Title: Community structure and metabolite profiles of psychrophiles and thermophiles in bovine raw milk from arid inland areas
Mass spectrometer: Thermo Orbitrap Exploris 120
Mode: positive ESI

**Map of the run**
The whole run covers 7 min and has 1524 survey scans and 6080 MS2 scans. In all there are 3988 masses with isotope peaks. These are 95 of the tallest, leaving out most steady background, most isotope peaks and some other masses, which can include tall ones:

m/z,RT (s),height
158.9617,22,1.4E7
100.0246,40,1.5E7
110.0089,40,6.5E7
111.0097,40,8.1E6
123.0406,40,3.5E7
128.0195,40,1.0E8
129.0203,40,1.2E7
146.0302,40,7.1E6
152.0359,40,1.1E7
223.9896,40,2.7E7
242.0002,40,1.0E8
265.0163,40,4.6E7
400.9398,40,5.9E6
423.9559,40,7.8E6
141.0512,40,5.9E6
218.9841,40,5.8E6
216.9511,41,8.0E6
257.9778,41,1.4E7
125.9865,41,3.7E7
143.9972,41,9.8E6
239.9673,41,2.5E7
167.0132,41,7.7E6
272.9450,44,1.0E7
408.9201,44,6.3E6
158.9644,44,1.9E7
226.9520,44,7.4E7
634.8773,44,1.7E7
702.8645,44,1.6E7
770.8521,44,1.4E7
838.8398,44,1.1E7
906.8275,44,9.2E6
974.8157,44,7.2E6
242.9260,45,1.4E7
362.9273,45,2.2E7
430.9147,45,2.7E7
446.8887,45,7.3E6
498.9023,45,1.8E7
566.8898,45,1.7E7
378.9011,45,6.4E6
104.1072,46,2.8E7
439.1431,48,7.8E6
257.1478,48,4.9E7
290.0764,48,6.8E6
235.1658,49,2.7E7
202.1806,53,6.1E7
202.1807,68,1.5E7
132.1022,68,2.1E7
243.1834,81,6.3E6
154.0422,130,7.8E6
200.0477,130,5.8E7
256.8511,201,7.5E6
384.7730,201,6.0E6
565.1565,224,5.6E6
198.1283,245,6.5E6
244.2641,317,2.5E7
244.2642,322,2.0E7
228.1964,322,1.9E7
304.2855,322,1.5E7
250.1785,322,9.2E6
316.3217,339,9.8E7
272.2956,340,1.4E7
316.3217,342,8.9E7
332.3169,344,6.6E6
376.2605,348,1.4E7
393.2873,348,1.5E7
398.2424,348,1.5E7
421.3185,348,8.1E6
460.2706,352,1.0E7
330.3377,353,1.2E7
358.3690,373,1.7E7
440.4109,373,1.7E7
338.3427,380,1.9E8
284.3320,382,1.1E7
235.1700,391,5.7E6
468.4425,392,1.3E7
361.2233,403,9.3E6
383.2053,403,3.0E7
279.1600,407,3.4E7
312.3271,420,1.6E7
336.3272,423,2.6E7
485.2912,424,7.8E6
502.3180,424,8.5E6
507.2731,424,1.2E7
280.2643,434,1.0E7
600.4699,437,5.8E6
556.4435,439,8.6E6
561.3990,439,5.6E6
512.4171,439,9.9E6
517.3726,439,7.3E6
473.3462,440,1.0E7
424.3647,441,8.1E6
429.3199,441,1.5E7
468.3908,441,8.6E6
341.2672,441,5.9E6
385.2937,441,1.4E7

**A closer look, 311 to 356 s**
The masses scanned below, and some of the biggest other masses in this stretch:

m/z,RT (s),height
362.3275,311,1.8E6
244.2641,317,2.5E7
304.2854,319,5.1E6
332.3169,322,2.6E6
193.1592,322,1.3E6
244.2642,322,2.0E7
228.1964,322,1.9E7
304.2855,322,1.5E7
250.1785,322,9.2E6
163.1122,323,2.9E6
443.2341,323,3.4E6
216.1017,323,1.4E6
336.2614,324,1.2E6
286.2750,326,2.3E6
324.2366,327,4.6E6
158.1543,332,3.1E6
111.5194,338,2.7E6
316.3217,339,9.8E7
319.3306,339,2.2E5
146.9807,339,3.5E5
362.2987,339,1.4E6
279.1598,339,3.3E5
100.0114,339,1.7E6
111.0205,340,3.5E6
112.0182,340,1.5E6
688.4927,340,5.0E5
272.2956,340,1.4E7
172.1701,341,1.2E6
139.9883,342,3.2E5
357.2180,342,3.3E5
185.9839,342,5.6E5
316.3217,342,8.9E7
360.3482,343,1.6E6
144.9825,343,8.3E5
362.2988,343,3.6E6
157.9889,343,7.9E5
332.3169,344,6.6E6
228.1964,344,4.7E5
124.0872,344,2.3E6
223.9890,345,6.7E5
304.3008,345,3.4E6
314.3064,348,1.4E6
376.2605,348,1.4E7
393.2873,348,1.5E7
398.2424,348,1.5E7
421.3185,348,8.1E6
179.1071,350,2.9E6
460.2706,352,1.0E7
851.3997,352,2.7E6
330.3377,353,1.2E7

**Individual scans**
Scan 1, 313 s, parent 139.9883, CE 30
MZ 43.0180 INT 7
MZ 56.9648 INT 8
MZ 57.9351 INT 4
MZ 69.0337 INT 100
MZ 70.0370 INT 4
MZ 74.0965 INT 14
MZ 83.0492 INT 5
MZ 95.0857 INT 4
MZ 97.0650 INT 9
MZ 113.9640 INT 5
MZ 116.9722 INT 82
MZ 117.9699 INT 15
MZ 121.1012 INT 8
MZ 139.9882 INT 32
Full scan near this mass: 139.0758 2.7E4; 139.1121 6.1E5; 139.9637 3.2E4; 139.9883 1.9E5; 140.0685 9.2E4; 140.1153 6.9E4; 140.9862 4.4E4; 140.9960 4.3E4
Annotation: Likely inorganic or metal-containing ion. This scan alone may not settle the call. The spectrum may be mixed.

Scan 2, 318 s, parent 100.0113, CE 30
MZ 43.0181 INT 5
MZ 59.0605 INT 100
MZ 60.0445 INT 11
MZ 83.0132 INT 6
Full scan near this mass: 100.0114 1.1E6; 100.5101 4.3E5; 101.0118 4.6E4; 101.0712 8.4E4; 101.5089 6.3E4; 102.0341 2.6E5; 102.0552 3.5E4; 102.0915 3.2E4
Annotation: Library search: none. Formula: undetermined.

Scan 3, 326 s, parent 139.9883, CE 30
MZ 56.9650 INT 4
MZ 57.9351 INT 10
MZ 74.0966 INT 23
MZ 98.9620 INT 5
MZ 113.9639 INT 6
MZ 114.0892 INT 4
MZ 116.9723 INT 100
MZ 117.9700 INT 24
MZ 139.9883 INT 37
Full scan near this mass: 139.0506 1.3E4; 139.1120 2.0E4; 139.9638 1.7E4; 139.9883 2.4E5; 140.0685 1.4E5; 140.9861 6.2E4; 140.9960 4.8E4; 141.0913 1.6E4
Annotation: Likely inorganic or metal-containing ion. This scan alone may not settle the call.

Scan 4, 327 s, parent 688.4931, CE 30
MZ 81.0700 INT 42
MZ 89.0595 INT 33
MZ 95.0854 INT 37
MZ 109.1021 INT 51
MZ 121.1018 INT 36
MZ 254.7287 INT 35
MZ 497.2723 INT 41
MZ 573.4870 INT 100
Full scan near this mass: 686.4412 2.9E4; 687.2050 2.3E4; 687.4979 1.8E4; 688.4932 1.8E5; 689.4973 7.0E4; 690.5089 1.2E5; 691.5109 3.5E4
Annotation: Ion formula C37H71NO8P+; adduct and structure open. Likely class: Glycerophospholipids.
Annotated peaks: 81.0700 C6H9+ | 95.0854 C7H11+ | 109.1021 C8H13+ | 121.1018 C9H13+

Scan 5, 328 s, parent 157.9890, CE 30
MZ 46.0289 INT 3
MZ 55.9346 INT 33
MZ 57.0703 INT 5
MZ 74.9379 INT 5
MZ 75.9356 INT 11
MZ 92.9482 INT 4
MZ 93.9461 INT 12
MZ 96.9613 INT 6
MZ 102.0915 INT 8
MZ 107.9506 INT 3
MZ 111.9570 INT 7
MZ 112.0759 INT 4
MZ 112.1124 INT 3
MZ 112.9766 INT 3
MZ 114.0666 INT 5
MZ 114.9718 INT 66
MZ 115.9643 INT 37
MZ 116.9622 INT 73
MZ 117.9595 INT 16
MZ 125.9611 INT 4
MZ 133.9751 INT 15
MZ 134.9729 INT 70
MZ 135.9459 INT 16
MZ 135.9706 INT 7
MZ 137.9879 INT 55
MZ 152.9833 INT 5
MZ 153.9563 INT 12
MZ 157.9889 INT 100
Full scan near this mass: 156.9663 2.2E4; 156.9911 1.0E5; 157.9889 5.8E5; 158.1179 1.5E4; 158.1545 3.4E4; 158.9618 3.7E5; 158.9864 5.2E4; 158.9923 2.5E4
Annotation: Likely inorganic or metal-containing ion.

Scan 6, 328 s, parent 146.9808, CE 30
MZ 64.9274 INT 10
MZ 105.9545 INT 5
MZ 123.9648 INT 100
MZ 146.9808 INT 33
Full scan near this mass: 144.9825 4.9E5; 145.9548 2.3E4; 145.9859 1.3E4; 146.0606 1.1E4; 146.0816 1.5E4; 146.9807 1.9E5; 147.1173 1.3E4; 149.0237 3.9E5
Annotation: Likely magnesium adduct ion: MgC2H4N2O2Cl+.

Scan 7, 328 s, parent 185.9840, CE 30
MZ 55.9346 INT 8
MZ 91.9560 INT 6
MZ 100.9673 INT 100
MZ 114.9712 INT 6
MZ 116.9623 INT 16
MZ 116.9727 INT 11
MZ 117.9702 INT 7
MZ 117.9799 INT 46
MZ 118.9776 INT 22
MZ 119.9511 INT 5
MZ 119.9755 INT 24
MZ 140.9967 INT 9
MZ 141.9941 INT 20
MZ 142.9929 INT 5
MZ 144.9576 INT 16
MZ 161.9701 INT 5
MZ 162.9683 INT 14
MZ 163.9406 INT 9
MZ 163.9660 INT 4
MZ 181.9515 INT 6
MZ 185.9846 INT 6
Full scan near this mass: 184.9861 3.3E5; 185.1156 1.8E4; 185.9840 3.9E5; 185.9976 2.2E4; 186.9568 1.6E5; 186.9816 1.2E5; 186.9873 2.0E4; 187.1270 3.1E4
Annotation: Likely inorganic or metal-containing ion.

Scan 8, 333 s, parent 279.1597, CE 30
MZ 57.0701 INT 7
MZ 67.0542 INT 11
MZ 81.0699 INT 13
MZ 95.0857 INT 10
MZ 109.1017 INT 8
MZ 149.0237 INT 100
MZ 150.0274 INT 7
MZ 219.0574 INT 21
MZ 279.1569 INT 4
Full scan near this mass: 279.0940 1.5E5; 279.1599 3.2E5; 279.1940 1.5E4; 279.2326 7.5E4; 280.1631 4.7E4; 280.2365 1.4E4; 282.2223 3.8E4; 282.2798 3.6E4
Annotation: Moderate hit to Dibutyl phthalate, CCCCOC(=O)c1ccccc1C(=O)OCCCC; C16H22O4 as [M+H]+. The formula is firmer than the structure. Alternative with the same formula: Diisobutyl phthalate (CC(C)COC(=O)c1ccccc1C(=O)OCC(C)C). Compound class: Benzenoids > Benzene and substituted derivatives.
Annotated peaks: 57.0701 C4H9+ | 67.0542 C5H7+ | 81.0699 C6H9+ | 95.0857 C7H11+ | 109.1017 C8H13+ | 149.0237 C8H5O3+ | 279.1569 C16H23O4+ precursor

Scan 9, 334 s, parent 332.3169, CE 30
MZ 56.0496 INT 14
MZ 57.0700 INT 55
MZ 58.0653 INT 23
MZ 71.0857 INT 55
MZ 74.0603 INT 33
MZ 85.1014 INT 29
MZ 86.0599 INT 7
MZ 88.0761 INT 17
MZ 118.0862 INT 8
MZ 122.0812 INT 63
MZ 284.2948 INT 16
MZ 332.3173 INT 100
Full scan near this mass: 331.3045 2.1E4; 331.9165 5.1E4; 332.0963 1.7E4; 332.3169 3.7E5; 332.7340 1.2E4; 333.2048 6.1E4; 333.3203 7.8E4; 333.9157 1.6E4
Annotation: Ion formula C19H42NO3+; adduct and structure open. Likely class: Organonitrogen compounds.
Annotated peaks: 56.0496 C3H6N+ | 57.0700 C4H9+ | 58.0653 C3H8N+ | 71.0857 C5H11+ | 74.0603 C3H8NO+ | 85.1014 C6H13+ | 86.0599 C4H8NO+ | 88.0761 C4H10NO+ | 118.0862 C5H12NO2+ | 122.0812 C4H12NO3+ | 284.2948 C18H38NO+ | 332.3173 C19H42NO3+ precursor

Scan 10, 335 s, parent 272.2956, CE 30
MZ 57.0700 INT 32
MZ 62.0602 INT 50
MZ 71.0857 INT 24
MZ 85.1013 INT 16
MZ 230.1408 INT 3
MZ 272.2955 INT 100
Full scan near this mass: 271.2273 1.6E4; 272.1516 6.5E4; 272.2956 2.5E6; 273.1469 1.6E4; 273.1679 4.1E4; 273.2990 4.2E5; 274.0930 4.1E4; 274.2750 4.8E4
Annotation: Likely formula C17H37NO ([M+H]+, ion C17H38NO+).
Annotated peaks: 57.0700 C4H9+ | 62.0602 C2H8NO+ | 71.0857 C5H11+ | 85.1013 C6H13+ | 272.2955 C17H38NO+ precursor
Possible structures for C17H37NO [M+H]+ (probability): 12% CCCCCCCCCCCCCC(C)NCCO (in silico) | 10% 2-pentadecoxyethanamine, CCCCCCCCCCCCCCCOCCN | 78% other

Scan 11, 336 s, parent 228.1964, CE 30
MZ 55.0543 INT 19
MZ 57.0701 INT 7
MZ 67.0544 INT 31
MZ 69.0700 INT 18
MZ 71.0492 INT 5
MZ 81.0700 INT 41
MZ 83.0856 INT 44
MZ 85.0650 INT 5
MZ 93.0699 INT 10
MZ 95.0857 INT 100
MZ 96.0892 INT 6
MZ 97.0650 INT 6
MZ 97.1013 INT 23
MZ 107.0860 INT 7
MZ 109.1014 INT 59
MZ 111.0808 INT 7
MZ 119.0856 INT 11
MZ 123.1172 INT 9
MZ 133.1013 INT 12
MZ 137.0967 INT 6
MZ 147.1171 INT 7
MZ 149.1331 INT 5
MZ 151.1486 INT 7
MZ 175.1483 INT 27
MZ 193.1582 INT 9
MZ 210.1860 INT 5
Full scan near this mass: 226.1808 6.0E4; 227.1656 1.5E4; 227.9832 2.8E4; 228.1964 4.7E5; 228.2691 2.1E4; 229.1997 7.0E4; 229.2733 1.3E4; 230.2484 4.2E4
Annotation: Ion formula C13H26NO2+; adduct and structure open. Likely class: Fatty Acyls.
Annotated peaks: 55.0543 C4H7+ | 57.0701 C4H9+ | 67.0544 C5H7+ | 69.0700 C5H9+ | 71.0492 C4H7O+ | 81.0700 C6H9+ | 83.0856 C6H11+ | 85.0650 C5H9O+ | 93.0699 C7H9+ | 95.0857 C7H11+ | 97.0650 C6H9O+ | 97.1013 C7H13+ | 107.0860 C8H11+ | 109.1014 C8H13+ | 111.0808 C7H11O+ | 119.0856 C9H11+ | 123.1172 C9H15+ | 133.1013 C10H13+ | 147.1171 C11H15+ | 149.1331 C11H17+ | 151.1486 C11H19+ | 175.1483 C13H19+ | 193.1582 C13H21O+ | 210.1860 C13H24NO+

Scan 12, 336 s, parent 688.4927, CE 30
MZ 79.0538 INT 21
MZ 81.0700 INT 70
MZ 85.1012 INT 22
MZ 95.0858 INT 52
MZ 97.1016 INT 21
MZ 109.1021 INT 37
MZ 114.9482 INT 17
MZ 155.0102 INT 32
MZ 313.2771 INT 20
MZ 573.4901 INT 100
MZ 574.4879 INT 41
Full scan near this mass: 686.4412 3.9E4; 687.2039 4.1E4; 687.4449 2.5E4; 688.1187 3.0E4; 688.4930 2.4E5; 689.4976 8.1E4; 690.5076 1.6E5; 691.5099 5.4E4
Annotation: Ion formula C37H71NO8P+; adduct and structure open. Likely class: Glycerophospholipids.
Annotated peaks: 79.0538 C6H7+ | 81.0700 C6H9+ | 85.1012 C6H13+ | 95.0858 C7H11+ | 97.1016 C7H13+ | 109.1021 C8H13+ | 155.0102 C3H8O5P+ | 313.2771 C22H35N+•

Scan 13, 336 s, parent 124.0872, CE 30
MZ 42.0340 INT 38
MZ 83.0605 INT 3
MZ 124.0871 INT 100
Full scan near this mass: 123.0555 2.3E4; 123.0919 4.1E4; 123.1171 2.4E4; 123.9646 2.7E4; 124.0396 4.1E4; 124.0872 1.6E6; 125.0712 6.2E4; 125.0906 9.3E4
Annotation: Likely formula C6H9N3 ([M+H]+, ion C6H10N3+).
Annotated peaks: 42.0340 C2H4N+ | 83.0605 C4H7N2+ | 124.0871 C6H10N3+ precursor
Possible structures for C6H9N3 [M+H]+ (probability): 43% 2,4,6-trimethyl-1,3,5-triazine, Cc1nc(C)nc(C)n1 | 10% 3,3'-Iminobispropanenitrile, N#CCCNCCC#N | 3% 2,5-dimethylpyrimidin-4-amine, Cc1ncc(C)c(N)n1 | 44% other

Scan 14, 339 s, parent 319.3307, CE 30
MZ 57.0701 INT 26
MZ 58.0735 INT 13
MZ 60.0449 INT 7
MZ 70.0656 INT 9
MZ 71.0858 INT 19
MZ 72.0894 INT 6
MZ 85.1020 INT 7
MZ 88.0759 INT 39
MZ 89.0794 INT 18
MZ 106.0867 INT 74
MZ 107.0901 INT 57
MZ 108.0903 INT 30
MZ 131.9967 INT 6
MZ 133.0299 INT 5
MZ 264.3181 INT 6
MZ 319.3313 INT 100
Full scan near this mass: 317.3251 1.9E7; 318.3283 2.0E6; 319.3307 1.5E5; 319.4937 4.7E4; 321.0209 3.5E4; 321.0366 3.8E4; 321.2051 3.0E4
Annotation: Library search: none. Formula: undetermined. Small ions: 106.0867 C4H12NO2+, 88.0759 C4H10NO+, 71.0858 C5H11+, 70.0656 C4H8N+, 60.0449 C2H6NO+, 57.0701 C4H9+.

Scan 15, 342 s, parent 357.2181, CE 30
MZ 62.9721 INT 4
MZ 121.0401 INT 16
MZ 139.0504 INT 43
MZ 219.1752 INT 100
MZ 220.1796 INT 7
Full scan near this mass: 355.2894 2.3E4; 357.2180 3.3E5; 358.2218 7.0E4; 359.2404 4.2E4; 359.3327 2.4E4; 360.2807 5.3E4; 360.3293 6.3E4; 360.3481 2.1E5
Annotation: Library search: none. Tentative formulas, best first: C21H29N2O3+ 0.89. Assuming C21H29N2O3+: fragments: 219.1752 C15H23O+, 139.0504 C6H7N2O2+, 121.0401 C6H5N2O+.

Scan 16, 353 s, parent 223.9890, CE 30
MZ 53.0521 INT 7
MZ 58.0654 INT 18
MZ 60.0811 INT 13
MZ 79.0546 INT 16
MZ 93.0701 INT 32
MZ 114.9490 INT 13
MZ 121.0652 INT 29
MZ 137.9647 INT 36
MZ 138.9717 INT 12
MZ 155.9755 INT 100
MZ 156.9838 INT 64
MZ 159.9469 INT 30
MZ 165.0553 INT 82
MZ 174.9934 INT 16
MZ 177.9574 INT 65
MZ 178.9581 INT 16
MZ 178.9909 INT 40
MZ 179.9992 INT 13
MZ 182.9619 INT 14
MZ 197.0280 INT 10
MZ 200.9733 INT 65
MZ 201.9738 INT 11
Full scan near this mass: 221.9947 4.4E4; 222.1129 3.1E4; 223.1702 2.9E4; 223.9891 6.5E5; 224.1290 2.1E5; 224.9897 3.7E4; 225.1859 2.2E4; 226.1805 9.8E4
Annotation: Likely inorganic or metal-containing ion. This scan alone may not settle the call.

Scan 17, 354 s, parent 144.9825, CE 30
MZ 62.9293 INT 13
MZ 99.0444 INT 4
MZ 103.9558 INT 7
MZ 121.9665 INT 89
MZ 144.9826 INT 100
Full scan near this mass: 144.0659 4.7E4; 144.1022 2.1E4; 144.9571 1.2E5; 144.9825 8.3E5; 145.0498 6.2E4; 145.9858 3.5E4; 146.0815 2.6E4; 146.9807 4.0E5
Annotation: Likely inorganic or metal-containing ion.

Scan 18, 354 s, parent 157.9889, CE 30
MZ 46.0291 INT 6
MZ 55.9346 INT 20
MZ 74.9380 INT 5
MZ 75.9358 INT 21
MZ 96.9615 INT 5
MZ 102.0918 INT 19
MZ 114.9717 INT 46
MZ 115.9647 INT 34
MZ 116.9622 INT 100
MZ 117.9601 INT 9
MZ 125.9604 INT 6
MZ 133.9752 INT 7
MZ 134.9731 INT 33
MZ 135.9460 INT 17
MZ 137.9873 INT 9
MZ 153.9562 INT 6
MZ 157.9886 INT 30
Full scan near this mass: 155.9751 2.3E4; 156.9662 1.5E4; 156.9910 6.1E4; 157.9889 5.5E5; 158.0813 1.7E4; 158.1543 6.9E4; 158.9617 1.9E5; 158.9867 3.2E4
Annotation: Likely inorganic or metal-containing ion.

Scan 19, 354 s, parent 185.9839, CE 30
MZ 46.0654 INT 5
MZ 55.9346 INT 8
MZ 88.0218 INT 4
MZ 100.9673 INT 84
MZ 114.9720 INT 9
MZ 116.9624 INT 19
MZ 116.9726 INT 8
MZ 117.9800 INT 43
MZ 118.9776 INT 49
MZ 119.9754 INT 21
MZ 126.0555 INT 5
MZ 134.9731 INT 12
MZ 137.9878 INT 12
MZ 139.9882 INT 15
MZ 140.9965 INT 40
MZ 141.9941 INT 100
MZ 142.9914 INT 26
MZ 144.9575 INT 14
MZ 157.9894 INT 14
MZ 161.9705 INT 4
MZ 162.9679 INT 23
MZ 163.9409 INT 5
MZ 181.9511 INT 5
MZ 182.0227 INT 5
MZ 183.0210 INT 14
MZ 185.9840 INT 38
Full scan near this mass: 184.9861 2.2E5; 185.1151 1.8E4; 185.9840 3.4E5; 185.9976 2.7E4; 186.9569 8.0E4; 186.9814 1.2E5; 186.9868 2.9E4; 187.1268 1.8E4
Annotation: Likely inorganic or metal-containing ion.

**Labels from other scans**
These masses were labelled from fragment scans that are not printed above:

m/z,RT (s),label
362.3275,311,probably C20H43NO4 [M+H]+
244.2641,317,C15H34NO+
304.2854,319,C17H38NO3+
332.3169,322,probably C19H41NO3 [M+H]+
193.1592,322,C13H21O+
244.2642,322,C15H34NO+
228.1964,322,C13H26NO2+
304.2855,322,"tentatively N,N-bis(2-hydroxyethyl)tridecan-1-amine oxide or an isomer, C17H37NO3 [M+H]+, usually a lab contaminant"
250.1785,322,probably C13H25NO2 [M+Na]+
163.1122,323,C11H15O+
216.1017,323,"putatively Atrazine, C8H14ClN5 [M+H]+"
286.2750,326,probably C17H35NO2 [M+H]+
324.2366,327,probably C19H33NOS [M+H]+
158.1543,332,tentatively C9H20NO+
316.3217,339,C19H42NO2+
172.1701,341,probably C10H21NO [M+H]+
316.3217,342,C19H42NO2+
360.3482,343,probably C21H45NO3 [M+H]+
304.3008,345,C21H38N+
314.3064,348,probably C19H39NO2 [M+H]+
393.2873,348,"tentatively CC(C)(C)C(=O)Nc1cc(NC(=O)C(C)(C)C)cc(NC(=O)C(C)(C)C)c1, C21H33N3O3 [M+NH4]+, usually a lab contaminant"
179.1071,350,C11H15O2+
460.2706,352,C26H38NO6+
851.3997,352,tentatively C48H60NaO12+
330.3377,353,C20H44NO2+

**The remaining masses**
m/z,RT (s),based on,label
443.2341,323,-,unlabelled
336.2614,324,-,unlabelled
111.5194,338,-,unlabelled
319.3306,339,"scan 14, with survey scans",probably an isotope peak of 316.3217
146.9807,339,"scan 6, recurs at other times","probably a magnesium adduct ion (perhaps background, or a peak's tail)"
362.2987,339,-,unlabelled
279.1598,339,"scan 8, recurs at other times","tentatively Dibutyl phthalate or an isomer, C16H22O4 [M+H]+, usually a lab contaminant (perhaps background, or a peak's tail)"
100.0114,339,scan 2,unlabelled
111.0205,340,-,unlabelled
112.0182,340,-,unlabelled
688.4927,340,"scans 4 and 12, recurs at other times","C37H71NO8P+ (perhaps background, or a peak's tail)"
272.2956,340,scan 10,probably C17H37NO [M+H]+
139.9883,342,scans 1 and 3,probably an inorganic or metal-containing ion
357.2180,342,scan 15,unlabelled
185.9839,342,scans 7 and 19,probably an inorganic or metal-containing ion
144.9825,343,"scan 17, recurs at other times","probably an inorganic or metal-containing ion (perhaps background, or a peak's tail)"
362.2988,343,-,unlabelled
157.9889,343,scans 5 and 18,probably an inorganic or metal-containing ion
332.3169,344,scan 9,C19H42NO3+
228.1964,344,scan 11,C13H26NO2+
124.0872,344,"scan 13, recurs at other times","probably C6H9N3 [M+H]+ (perhaps background, or a peak's tail)"
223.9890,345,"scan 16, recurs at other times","probably an inorganic or metal-containing ion (perhaps background, or a peak's tail)"
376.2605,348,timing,"probably [M+H]+ of the molecule that gives 393.2873 (C21H33N3O3), usually a lab contaminant"
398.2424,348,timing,"probably [M+Na]+ of the molecule that gives 393.2873 (C21H33N3O3), usually a lab contaminant"
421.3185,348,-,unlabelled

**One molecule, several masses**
- At 348 s, 3 masses probably come from one molecule, tentatively CC(C)(C)C(=O)Nc1cc(NC(=O)C(C)(C)C)cc(NC(=O)C(C)(C)C)c1 (C21H33N3O3), usually a lab contaminant: 393.2873 [M+NH4]+, 376.2605 [M+H]+ and 398.2424 [M+Na]+.